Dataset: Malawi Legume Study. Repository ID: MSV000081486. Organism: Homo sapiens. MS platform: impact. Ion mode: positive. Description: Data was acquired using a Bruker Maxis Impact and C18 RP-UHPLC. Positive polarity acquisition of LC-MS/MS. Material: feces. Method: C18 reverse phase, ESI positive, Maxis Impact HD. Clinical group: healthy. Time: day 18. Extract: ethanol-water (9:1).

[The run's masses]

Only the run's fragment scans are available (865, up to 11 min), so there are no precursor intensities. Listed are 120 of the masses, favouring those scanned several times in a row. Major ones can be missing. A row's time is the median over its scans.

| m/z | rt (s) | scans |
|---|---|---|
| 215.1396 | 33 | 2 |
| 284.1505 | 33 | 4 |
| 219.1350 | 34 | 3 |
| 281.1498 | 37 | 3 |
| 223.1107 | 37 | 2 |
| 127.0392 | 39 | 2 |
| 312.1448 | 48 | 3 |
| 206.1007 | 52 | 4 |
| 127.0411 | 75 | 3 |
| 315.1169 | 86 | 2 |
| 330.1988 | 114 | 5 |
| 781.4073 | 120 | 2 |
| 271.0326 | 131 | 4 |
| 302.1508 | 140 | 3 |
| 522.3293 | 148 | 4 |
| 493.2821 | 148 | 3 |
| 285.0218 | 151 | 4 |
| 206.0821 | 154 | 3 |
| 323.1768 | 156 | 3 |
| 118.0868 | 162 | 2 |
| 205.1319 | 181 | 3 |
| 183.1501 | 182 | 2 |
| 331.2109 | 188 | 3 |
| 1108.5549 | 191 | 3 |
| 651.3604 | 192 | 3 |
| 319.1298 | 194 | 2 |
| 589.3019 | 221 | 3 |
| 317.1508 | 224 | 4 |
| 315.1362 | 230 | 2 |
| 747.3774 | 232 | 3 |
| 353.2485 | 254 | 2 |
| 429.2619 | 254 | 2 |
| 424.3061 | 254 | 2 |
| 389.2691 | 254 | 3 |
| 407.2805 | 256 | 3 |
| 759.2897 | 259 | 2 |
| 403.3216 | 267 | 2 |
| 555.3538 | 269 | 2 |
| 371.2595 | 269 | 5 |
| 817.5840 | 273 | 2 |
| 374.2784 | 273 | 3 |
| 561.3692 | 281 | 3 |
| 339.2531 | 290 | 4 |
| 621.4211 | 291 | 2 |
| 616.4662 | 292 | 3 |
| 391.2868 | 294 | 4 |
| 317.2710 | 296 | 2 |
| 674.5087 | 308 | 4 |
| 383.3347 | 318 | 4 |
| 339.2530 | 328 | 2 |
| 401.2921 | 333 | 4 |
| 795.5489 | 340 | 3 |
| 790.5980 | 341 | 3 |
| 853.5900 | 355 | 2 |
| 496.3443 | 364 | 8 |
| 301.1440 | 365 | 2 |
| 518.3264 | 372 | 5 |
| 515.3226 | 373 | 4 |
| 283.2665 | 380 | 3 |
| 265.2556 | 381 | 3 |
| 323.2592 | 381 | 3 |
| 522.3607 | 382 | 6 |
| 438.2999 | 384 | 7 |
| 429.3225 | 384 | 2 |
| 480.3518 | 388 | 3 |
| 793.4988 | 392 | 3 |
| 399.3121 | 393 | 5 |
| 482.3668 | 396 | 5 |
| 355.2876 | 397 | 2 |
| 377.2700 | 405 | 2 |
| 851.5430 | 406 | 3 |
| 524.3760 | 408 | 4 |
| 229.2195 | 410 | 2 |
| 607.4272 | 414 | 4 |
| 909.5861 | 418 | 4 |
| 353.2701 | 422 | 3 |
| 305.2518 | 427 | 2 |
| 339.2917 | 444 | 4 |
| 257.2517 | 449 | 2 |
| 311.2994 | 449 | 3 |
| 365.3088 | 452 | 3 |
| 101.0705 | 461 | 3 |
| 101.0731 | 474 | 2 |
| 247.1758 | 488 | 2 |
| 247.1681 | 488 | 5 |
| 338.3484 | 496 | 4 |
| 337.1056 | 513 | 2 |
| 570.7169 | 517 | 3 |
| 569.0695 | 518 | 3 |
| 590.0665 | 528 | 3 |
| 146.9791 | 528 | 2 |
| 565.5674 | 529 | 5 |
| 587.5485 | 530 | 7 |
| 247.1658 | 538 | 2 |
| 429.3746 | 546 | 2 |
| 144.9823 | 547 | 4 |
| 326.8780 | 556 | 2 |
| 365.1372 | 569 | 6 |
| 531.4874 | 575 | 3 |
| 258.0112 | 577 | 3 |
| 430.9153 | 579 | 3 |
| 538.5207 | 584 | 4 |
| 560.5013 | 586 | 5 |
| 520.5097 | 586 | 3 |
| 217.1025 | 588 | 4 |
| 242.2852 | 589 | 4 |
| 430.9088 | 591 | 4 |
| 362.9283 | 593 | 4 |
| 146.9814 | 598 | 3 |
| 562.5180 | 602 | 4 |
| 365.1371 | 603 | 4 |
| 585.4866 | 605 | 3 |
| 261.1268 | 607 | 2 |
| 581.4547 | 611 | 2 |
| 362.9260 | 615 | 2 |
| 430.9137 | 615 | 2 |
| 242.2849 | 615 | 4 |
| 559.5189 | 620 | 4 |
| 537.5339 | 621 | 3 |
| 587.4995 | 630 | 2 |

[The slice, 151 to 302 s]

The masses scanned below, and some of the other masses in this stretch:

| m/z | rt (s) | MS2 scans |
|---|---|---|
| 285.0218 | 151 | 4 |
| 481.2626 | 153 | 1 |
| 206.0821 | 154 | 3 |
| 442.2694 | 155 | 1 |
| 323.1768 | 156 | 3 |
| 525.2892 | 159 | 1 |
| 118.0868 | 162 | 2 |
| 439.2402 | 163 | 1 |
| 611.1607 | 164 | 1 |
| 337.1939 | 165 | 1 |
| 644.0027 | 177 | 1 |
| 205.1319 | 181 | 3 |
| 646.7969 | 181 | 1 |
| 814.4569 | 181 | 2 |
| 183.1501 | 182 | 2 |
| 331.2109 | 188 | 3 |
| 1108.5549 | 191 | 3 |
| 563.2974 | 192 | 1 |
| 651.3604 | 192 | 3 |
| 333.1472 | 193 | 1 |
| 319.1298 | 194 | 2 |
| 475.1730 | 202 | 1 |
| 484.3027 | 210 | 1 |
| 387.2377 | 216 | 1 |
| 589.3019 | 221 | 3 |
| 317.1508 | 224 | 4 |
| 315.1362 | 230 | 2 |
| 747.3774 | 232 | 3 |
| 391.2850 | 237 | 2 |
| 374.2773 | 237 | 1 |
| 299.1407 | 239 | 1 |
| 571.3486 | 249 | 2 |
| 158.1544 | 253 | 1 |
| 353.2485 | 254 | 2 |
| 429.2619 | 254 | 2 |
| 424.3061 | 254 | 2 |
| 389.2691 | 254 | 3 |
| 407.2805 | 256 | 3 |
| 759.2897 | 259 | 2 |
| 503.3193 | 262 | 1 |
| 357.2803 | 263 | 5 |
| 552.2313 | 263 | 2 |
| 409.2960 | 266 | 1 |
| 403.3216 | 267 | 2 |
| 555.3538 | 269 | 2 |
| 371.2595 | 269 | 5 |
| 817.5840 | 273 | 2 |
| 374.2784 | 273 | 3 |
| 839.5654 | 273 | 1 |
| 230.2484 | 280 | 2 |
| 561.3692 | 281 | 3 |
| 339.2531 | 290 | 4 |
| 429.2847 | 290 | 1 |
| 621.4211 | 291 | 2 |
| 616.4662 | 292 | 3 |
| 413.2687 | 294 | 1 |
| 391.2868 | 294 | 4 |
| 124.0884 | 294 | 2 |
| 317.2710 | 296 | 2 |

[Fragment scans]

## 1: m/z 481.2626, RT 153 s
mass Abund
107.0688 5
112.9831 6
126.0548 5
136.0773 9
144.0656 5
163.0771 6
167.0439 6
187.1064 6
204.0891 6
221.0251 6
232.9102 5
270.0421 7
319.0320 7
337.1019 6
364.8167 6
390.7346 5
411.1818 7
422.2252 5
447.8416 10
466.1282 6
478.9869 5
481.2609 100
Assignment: Ion formula C20H42NaO11+; adduct and structure open. Another ion of the same compound would help confirm this.

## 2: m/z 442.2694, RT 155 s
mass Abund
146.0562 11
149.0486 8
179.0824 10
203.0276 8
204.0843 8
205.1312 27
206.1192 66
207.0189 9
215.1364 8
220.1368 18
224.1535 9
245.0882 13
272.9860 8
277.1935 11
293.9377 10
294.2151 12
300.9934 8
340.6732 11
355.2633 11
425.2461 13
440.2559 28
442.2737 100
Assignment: Tentative composition C25H36N3O4+. This scan alone may not settle the call.

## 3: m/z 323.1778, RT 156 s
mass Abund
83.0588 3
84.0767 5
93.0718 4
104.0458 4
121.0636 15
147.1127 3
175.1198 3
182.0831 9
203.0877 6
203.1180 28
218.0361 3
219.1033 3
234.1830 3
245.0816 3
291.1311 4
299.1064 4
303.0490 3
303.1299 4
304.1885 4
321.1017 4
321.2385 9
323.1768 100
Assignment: Candidate ion formulas, none certain: C20H23N2O2+ 0.08.

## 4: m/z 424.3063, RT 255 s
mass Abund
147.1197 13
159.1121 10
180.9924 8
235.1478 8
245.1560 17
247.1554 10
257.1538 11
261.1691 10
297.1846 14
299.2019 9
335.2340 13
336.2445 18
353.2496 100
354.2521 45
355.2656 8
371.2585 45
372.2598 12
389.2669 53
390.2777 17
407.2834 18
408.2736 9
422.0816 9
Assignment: Likely 3-alpha-7-beta-12-keto, CC(CCC(=O)O)C1CCC2C3C(O)CC4CC(O)CCC4(C)C3CC(=O)C12C or a close isomer (C24H38O5, [M+NH4]+).
Peak formulas, by exact mass:
  m/z 247.1554 C12H23O5+ loss of C12H19N
  m/z 261.1691 C13H25O5+ loss of C11H17N
  m/z 353.2496 C24H33O2+
  m/z 371.2585 C24H35O3+ loss of 2 H2O + NH3
  m/z 389.2669 C24H37O4+ loss of H2O + NH3
  m/z 408.2736 C23H38NO5+ loss of CH4
Possible structures for C24H38O5 [M+NH4]+ (probability):
  3-alpha-7-beta-12-keto, CC(CCC(=O)O)C1CCC2C3C(O)CC4CC(O)CCC4(C)C3CC(=O)C12C, p=0.46
  3alpha,12beta-Dihydroxy-11-oxo-5beta-cholan-24-oic Acid, CC(CCC(=O)O)C1CCC2C3CCC4CC(O)CCC4(C)C3C(=O)C(O)C12C, p=0.03
  none of these, p=0.51

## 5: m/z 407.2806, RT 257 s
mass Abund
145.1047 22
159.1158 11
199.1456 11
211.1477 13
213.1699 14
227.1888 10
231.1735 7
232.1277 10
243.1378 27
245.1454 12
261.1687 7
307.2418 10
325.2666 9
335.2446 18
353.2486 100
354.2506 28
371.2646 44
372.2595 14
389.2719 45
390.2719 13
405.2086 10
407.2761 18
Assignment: Elutes with scan 4, and the two masses fit one molecule, C24H38O5, as [M+NH4]+ there and [M+H]+ here. So this ion is probably C24H39O5+.

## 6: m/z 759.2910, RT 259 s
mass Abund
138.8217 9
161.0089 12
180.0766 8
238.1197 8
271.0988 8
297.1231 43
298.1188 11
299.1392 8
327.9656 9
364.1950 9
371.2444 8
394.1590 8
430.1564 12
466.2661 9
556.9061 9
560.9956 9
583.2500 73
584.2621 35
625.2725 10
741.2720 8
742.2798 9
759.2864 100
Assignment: Ion C39H43N4O12+, likely [M+H]+ of C39H42N4O12; structure open. This scan alone may not settle the call.
Peak formulas, by exact mass:
  m/z 180.0766 C8H10N3O2+
  m/z 238.1197 C11H16N3O3+
  m/z 297.1231 C17H17N2O3+
  m/z 298.1188 C16H16N3O3+
  m/z 299.1392 C17H19N2O3+
  m/z 364.1950 C16H30NO8+
  m/z 430.1564 C28H20N3O2+
  m/z 741.2720 C39H41N4O11+ loss of H2O
  m/z 759.2864 precursor

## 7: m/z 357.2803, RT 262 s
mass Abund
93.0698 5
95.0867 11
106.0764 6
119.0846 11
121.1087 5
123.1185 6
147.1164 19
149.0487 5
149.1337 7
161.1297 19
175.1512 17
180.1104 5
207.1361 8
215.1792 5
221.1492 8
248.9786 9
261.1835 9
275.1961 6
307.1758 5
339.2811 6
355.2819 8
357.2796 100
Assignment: Tentative composition C24H37O2+.

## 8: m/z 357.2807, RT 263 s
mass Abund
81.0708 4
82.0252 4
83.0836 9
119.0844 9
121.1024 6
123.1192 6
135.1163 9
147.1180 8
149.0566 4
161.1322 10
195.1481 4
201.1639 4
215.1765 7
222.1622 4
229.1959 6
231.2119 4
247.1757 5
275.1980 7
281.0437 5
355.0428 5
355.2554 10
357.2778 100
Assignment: Tentative composition C24H37O2+.

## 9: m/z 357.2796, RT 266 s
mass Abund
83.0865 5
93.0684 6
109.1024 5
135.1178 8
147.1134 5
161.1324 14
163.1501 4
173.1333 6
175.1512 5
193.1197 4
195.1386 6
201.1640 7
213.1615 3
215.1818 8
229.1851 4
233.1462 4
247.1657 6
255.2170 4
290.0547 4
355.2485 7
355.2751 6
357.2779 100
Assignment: Ion formula C24H37O2+; adduct and structure open.

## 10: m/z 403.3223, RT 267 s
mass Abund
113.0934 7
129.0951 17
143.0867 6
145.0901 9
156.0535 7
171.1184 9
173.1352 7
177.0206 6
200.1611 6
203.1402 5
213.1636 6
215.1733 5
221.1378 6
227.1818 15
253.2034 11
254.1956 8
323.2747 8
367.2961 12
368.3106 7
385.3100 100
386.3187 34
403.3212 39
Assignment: Tentative composition C26H43O3+.
Peak formulas, by exact mass:
  m/z 143.0867 C11H11+
  m/z 213.1636 C16H21+ loss of C10H22O3
  m/z 323.2747 C24H35+
  m/z 385.3100 C26H41O2+ loss of H2O
  m/z 403.3212 precursor

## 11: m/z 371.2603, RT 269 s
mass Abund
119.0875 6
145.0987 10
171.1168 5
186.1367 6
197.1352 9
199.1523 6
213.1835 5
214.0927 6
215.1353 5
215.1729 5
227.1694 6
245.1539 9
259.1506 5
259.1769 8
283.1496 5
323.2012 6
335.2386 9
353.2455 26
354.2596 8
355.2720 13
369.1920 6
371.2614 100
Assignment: Tentative composition C24H35O3+.

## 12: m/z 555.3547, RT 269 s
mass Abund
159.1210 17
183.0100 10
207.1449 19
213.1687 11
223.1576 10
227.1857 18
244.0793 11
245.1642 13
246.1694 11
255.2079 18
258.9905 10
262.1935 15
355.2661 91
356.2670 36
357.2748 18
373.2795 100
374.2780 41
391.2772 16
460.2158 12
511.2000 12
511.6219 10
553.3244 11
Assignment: Tentative composition C30H51O9+. This scan alone may not settle the call.

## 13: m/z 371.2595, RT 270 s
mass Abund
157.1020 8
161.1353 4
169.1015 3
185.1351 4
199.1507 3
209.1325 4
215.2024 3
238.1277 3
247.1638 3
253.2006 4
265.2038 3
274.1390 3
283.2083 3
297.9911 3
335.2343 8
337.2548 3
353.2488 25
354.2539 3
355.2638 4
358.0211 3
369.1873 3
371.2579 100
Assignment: Ion formula C24H35O3+; adduct and structure open.

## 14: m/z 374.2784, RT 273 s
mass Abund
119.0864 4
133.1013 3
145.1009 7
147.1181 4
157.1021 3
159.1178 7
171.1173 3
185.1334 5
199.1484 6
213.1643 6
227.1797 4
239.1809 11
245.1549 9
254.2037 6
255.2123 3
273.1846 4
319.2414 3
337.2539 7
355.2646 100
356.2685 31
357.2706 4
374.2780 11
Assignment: Candidate ion formulas, none certain: C22H36N3O2+ 0.74. Top candidate: [M+H]+ of C22H35N3O2. If C22H36N3O2+: assigned product ions: 245.1549 C16H21O2+, 239.1809 C18H23+, 227.1797 C17H23+, 213.1643 C16H21+, 199.1484 C15H19+, 185.1334 C14H17+, 159.1178 C12H15+, 145.1009 C11H13+.

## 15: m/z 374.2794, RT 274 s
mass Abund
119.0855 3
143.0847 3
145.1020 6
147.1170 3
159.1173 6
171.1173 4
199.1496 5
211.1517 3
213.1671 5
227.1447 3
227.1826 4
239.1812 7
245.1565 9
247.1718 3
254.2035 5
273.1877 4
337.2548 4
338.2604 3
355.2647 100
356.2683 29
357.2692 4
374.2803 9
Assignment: Candidate ion formulas, none certain: C22H36N3O2+ 0.76. Top candidate: [M+H]+ of C22H35N3O2. If C22H36N3O2+: assigned ions: 239.1812 C18H23+, 199.1496 C15H19+, 171.1173 C13H15+, 159.1173 C12H15+, 145.1020 C11H13+.

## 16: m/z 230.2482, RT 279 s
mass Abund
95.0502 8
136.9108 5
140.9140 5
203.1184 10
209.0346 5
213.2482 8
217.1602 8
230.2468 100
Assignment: Tentative composition C14H32NO+.

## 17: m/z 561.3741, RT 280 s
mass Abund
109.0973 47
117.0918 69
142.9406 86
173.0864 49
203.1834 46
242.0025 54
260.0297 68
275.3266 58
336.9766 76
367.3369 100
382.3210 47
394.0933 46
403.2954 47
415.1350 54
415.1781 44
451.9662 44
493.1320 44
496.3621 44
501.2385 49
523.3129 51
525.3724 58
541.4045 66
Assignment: Tentative composition C33H53O7+. This scan alone may not settle the call.

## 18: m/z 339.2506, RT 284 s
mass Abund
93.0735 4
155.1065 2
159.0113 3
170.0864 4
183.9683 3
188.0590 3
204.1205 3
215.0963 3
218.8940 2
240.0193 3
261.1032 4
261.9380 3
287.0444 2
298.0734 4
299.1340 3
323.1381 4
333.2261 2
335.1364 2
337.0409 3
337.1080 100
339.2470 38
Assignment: Tentative composition C18H36NaO4+. This scan alone may not settle the call. Some main peaks are unassigned, so the spectrum may be mixed.

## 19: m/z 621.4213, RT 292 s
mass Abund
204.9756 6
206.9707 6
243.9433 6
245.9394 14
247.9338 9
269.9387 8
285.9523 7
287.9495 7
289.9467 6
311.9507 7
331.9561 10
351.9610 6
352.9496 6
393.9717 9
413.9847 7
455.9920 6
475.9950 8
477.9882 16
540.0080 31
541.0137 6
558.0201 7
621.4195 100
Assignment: Ion formula C30H62NaO11+; adduct and structure open. Another ion of the same compound would help confirm this.

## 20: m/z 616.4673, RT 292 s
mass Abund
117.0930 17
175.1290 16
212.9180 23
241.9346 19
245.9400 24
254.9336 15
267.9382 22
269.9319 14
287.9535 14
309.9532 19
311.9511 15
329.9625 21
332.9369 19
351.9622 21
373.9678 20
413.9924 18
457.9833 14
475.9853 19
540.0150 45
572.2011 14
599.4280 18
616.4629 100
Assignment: Tentative composition C30H66NO11+. This scan alone may not settle the call. Some main peaks are unassigned, so the spectrum may be mixed.

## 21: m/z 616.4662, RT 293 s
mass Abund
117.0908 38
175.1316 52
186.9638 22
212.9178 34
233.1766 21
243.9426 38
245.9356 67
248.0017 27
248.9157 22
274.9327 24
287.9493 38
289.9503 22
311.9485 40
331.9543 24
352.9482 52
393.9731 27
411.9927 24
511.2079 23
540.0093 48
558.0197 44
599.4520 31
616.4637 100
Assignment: Tentative composition C30H66NO11+. This scan alone may not settle the call. Some main peaks are unassigned, so the spectrum may be mixed.

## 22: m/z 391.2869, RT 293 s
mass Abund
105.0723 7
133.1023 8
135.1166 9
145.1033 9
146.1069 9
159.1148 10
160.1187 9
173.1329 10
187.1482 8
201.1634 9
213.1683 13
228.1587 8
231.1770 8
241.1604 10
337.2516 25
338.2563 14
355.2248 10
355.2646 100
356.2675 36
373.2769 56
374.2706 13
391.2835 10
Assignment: Ion formula C24H39O4+; adduct and structure open. This scan alone may not settle the call.
Peak formulas, by exact mass:
  m/z 133.1023 C10H13+
  m/z 135.1166 C10H15+
  m/z 173.1329 C13H17+
  m/z 187.1482 C14H19+
  m/z 201.1634 C15H21+ loss of C9H18O4
  m/z 337.2516 C24H33O+ loss of 3 H2O
  m/z 355.2646 C24H35O2+ loss of 2 H2O
  m/z 373.2769 C24H37O3+ loss of H2O
  m/z 391.2835 precursor

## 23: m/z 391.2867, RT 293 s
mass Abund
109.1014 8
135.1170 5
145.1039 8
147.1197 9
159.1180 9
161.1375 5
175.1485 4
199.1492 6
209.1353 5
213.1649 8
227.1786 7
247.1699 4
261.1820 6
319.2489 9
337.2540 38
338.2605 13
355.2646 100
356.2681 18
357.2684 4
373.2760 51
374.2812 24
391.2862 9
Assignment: Likely cholic acid, CC(CCC(=O)O)C1CCC2C3C(O)CC4CC(O)CCC4(C)C3CC(O)C12C or a close isomer (C24H40O5, [M+H-H2O]+).
Peak formulas, by exact mass:
  m/z 109.1014 C8H13+
  m/z 135.1170 C10H15+
  m/z 159.1180 C12H15+
  m/z 175.1485 C13H19+
  m/z 199.1492 C15H19+ loss of C9H20O4
  m/z 213.1649 C16H21+ loss of C8H18O4
  m/z 227.1786 C17H23+ loss of C7H16O4
  m/z 247.1699 C16H23O2+ loss of C8H16O2
  m/z 337.2540 C24H33O+ loss of 3 H2O
  m/z 355.2646 C24H35O2+ loss of 2 H2O
  m/z 373.2760 C24H37O3+ loss of H2O
  m/z 391.2862 precursor
Possible structures (probability):
  cholic acid, CC(CCC(=O)O)C1CCC2C3C(O)CC4CC(O)CCC4(C)C3CC(O)C12C as [M+H-H2O]+, p=0.35
  CC(CCC(=O)O)C1CCC2C3CCC4CC(O)CCC4(C)C34OC4CC12C as [M+H]+, p=0.04
  3beta-Hydroxy-11-oxo-5beta-cholan-24-oic Acid, CC(CCC(=O)O)C1CCC2C3CCC4CC(O)CCC4(C)C3C(=O)CC12C as [M+H]+, p=0.04
  CC(CCC(=O)O)C1CCC2C3C(O)CC4CC(O)CCC4(C)C3C(O)CC12C as [M+H-H2O]+, p=0.04
  3alpha,12alpha,15alpha-Trihydroxy-5beta-cholan-24-oic Acid, CC(CCC(=O)O)C1CC(O)C2C3CCC4CC(O)CCC4(C)C3CC(O)C12C as [M+H-H2O]+, p=0.04
  none of these, p=0.49

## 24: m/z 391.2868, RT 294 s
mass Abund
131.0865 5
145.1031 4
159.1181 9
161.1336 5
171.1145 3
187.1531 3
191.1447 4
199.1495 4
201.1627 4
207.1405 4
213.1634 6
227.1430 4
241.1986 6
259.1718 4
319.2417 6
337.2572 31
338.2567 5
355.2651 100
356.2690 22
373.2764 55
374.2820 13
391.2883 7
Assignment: Likely cholic acid, CC(CCC(=O)O)C1CCC2C3C(O)CC4CC(O)CCC4(C)C3CC(O)C12C or a close isomer (C24H40O5, [M+H-H2O]+).
Peak formulas, by exact mass:
  m/z 131.0865 C10H11+
  m/z 159.1181 C12H15+
  m/z 161.1336 C12H17+
  m/z 191.1447 C13H19O+
  m/z 201.1627 C15H21+ loss of C9H18O4
  m/z 213.1634 C16H21+ loss of C8H18O4
  m/z 319.2417 C24H31+
  m/z 355.2651 C24H35O2+ loss of 2 H2O
  m/z 373.2764 C24H37O3+ loss of H2O
  m/z 391.2883 precursor
Possible structures (probability):
  cholic acid, CC(CCC(=O)O)C1CCC2C3C(O)CC4CC(O)CCC4(C)C3CC(O)C12C as [M+H-H2O]+, p=0.35
  CC(CCC(=O)O)C1CCC2C3CCC4CC(O)CCC4(C)C34OC4CC12C as [M+H]+, p=0.04
  3beta-Hydroxy-11-oxo-5beta-cholan-24-oic Acid, CC(CCC(=O)O)C1CCC2C3CCC4CC(O)CCC4(C)C3C(=O)CC12C as [M+H]+, p=0.04
  CC(CCC(=O)O)C1CCC2C3C(O)CC4CC(O)CCC4(C)C3C(O)CC12C as [M+H-H2O]+, p=0.04
  3alpha,12alpha,15alpha-Trihydroxy-5beta-cholan-24-oic Acid, CC(CCC(=O)O)C1CC(O)C2C3CCC4CC(O)CCC4(C)C3CC(O)C12C as [M+H-H2O]+, p=0.04
  none of these, p=0.49

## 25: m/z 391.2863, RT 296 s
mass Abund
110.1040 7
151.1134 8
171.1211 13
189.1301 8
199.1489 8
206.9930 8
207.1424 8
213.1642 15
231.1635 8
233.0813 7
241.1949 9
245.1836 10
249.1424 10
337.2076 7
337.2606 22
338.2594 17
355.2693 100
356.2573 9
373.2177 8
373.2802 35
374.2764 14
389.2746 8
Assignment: Tentative composition C24H39O4+.

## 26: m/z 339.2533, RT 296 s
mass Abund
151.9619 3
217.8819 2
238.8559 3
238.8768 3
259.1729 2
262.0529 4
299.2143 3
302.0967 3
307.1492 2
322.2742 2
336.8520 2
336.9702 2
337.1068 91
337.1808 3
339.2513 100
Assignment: Tentative composition C18H36NaO4+. This scan alone may not settle the call.

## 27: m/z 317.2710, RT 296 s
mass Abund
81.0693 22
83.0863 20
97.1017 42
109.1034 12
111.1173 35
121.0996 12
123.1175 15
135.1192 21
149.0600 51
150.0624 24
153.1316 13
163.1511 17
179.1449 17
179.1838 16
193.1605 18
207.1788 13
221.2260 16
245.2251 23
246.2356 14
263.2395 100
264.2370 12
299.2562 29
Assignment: Ion formula C18H37O4+; adduct and structure open. This scan alone may not settle the call.

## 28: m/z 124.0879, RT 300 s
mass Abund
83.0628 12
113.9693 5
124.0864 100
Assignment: Tentative composition C6H10N3+. This scan alone may not settle the call.

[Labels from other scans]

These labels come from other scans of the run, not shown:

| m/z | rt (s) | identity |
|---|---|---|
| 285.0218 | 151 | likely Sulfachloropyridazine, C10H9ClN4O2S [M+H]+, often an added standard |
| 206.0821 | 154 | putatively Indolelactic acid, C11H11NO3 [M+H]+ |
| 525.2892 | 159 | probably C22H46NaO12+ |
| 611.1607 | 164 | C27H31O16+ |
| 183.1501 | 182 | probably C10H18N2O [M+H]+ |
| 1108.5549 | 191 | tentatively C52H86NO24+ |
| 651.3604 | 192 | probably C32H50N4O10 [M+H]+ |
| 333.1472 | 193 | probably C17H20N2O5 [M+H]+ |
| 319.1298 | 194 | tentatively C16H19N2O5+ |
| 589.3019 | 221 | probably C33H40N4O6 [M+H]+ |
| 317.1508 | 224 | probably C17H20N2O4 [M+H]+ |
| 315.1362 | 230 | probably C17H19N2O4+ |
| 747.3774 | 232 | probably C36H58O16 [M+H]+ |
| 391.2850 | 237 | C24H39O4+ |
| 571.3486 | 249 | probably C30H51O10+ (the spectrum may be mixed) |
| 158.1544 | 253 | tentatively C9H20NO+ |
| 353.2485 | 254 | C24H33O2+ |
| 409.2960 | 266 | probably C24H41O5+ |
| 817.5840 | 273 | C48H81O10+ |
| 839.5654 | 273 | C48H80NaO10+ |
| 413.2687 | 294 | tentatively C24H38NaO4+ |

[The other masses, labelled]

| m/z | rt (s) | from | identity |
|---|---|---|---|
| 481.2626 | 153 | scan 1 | probably C20H42NaO11+ |
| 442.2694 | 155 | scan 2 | tentatively C25H36N3O4+ |
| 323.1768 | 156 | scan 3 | unknown |
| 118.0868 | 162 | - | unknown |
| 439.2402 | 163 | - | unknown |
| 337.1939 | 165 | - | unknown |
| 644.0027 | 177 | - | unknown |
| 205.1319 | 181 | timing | probably [M+Na]+ of the molecule that gives 183.1501 (C10H18N2O) |
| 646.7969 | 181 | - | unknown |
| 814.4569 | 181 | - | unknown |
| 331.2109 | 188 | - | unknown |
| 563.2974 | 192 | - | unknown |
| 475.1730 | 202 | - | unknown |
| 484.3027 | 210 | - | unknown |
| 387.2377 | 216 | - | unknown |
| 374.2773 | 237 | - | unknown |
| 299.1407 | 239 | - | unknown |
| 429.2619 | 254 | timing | probably [M+Na]+ of the molecule that gives 424.3061 (likely 3-alpha-7-beta-12-keto or an isomer) |
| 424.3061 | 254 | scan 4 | likely 3-alpha-7-beta-12-keto or an isomer, C24H38O5 [M+NH4]+ |
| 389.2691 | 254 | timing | probably [M+H-H2O]+ of the molecule that gives 424.3061 (likely 3-alpha-7-beta-12-keto or an isomer) |
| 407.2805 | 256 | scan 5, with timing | probably [M+H]+ of the molecule that gives 424.3061 (likely 3-alpha-7-beta-12-keto or an isomer) |
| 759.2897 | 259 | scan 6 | probably C39H42N4O12 [M+H]+ |
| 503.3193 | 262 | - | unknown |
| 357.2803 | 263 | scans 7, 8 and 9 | tentatively C24H37O2+ |
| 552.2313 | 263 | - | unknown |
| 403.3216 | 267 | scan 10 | tentatively C26H43O3+ |
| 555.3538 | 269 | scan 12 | tentatively C30H51O9+ |
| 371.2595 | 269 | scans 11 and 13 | tentatively C24H35O3+ |
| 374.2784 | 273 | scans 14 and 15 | unknown |
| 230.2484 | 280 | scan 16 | tentatively C14H32NO+ |
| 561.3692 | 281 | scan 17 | tentatively C33H53O7+ |
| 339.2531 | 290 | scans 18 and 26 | tentatively C18H36NaO4+ (the spectrum may be mixed) |
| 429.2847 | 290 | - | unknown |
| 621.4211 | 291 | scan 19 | probably C30H62NaO11+ |
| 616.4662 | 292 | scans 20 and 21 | tentatively C30H66NO11+ (the spectrum may be mixed) |
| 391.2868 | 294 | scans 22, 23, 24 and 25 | likely cholic acid or an isomer, C24H40O5 [M+H-H2O]+ |
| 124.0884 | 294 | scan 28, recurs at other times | tentatively C6H10N3+ (perhaps background, or a peak's tail) |
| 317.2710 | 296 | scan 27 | probably C18H37O4+ |

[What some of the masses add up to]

- At 182 s, 2 masses probably come from one molecule, C10H18N2O: 183.1501 [M+H]+ and 205.1319 [M+Na]+.
- At 254 s, 4 masses probably come from one molecule, likely 3-alpha-7-beta-12-keto or an isomer (C24H38O5): 424.3061 [M+NH4]+, 407.2805 [M+H]+, 429.2619 [M+Na]+ and 389.2691 [M+H-H2O]+.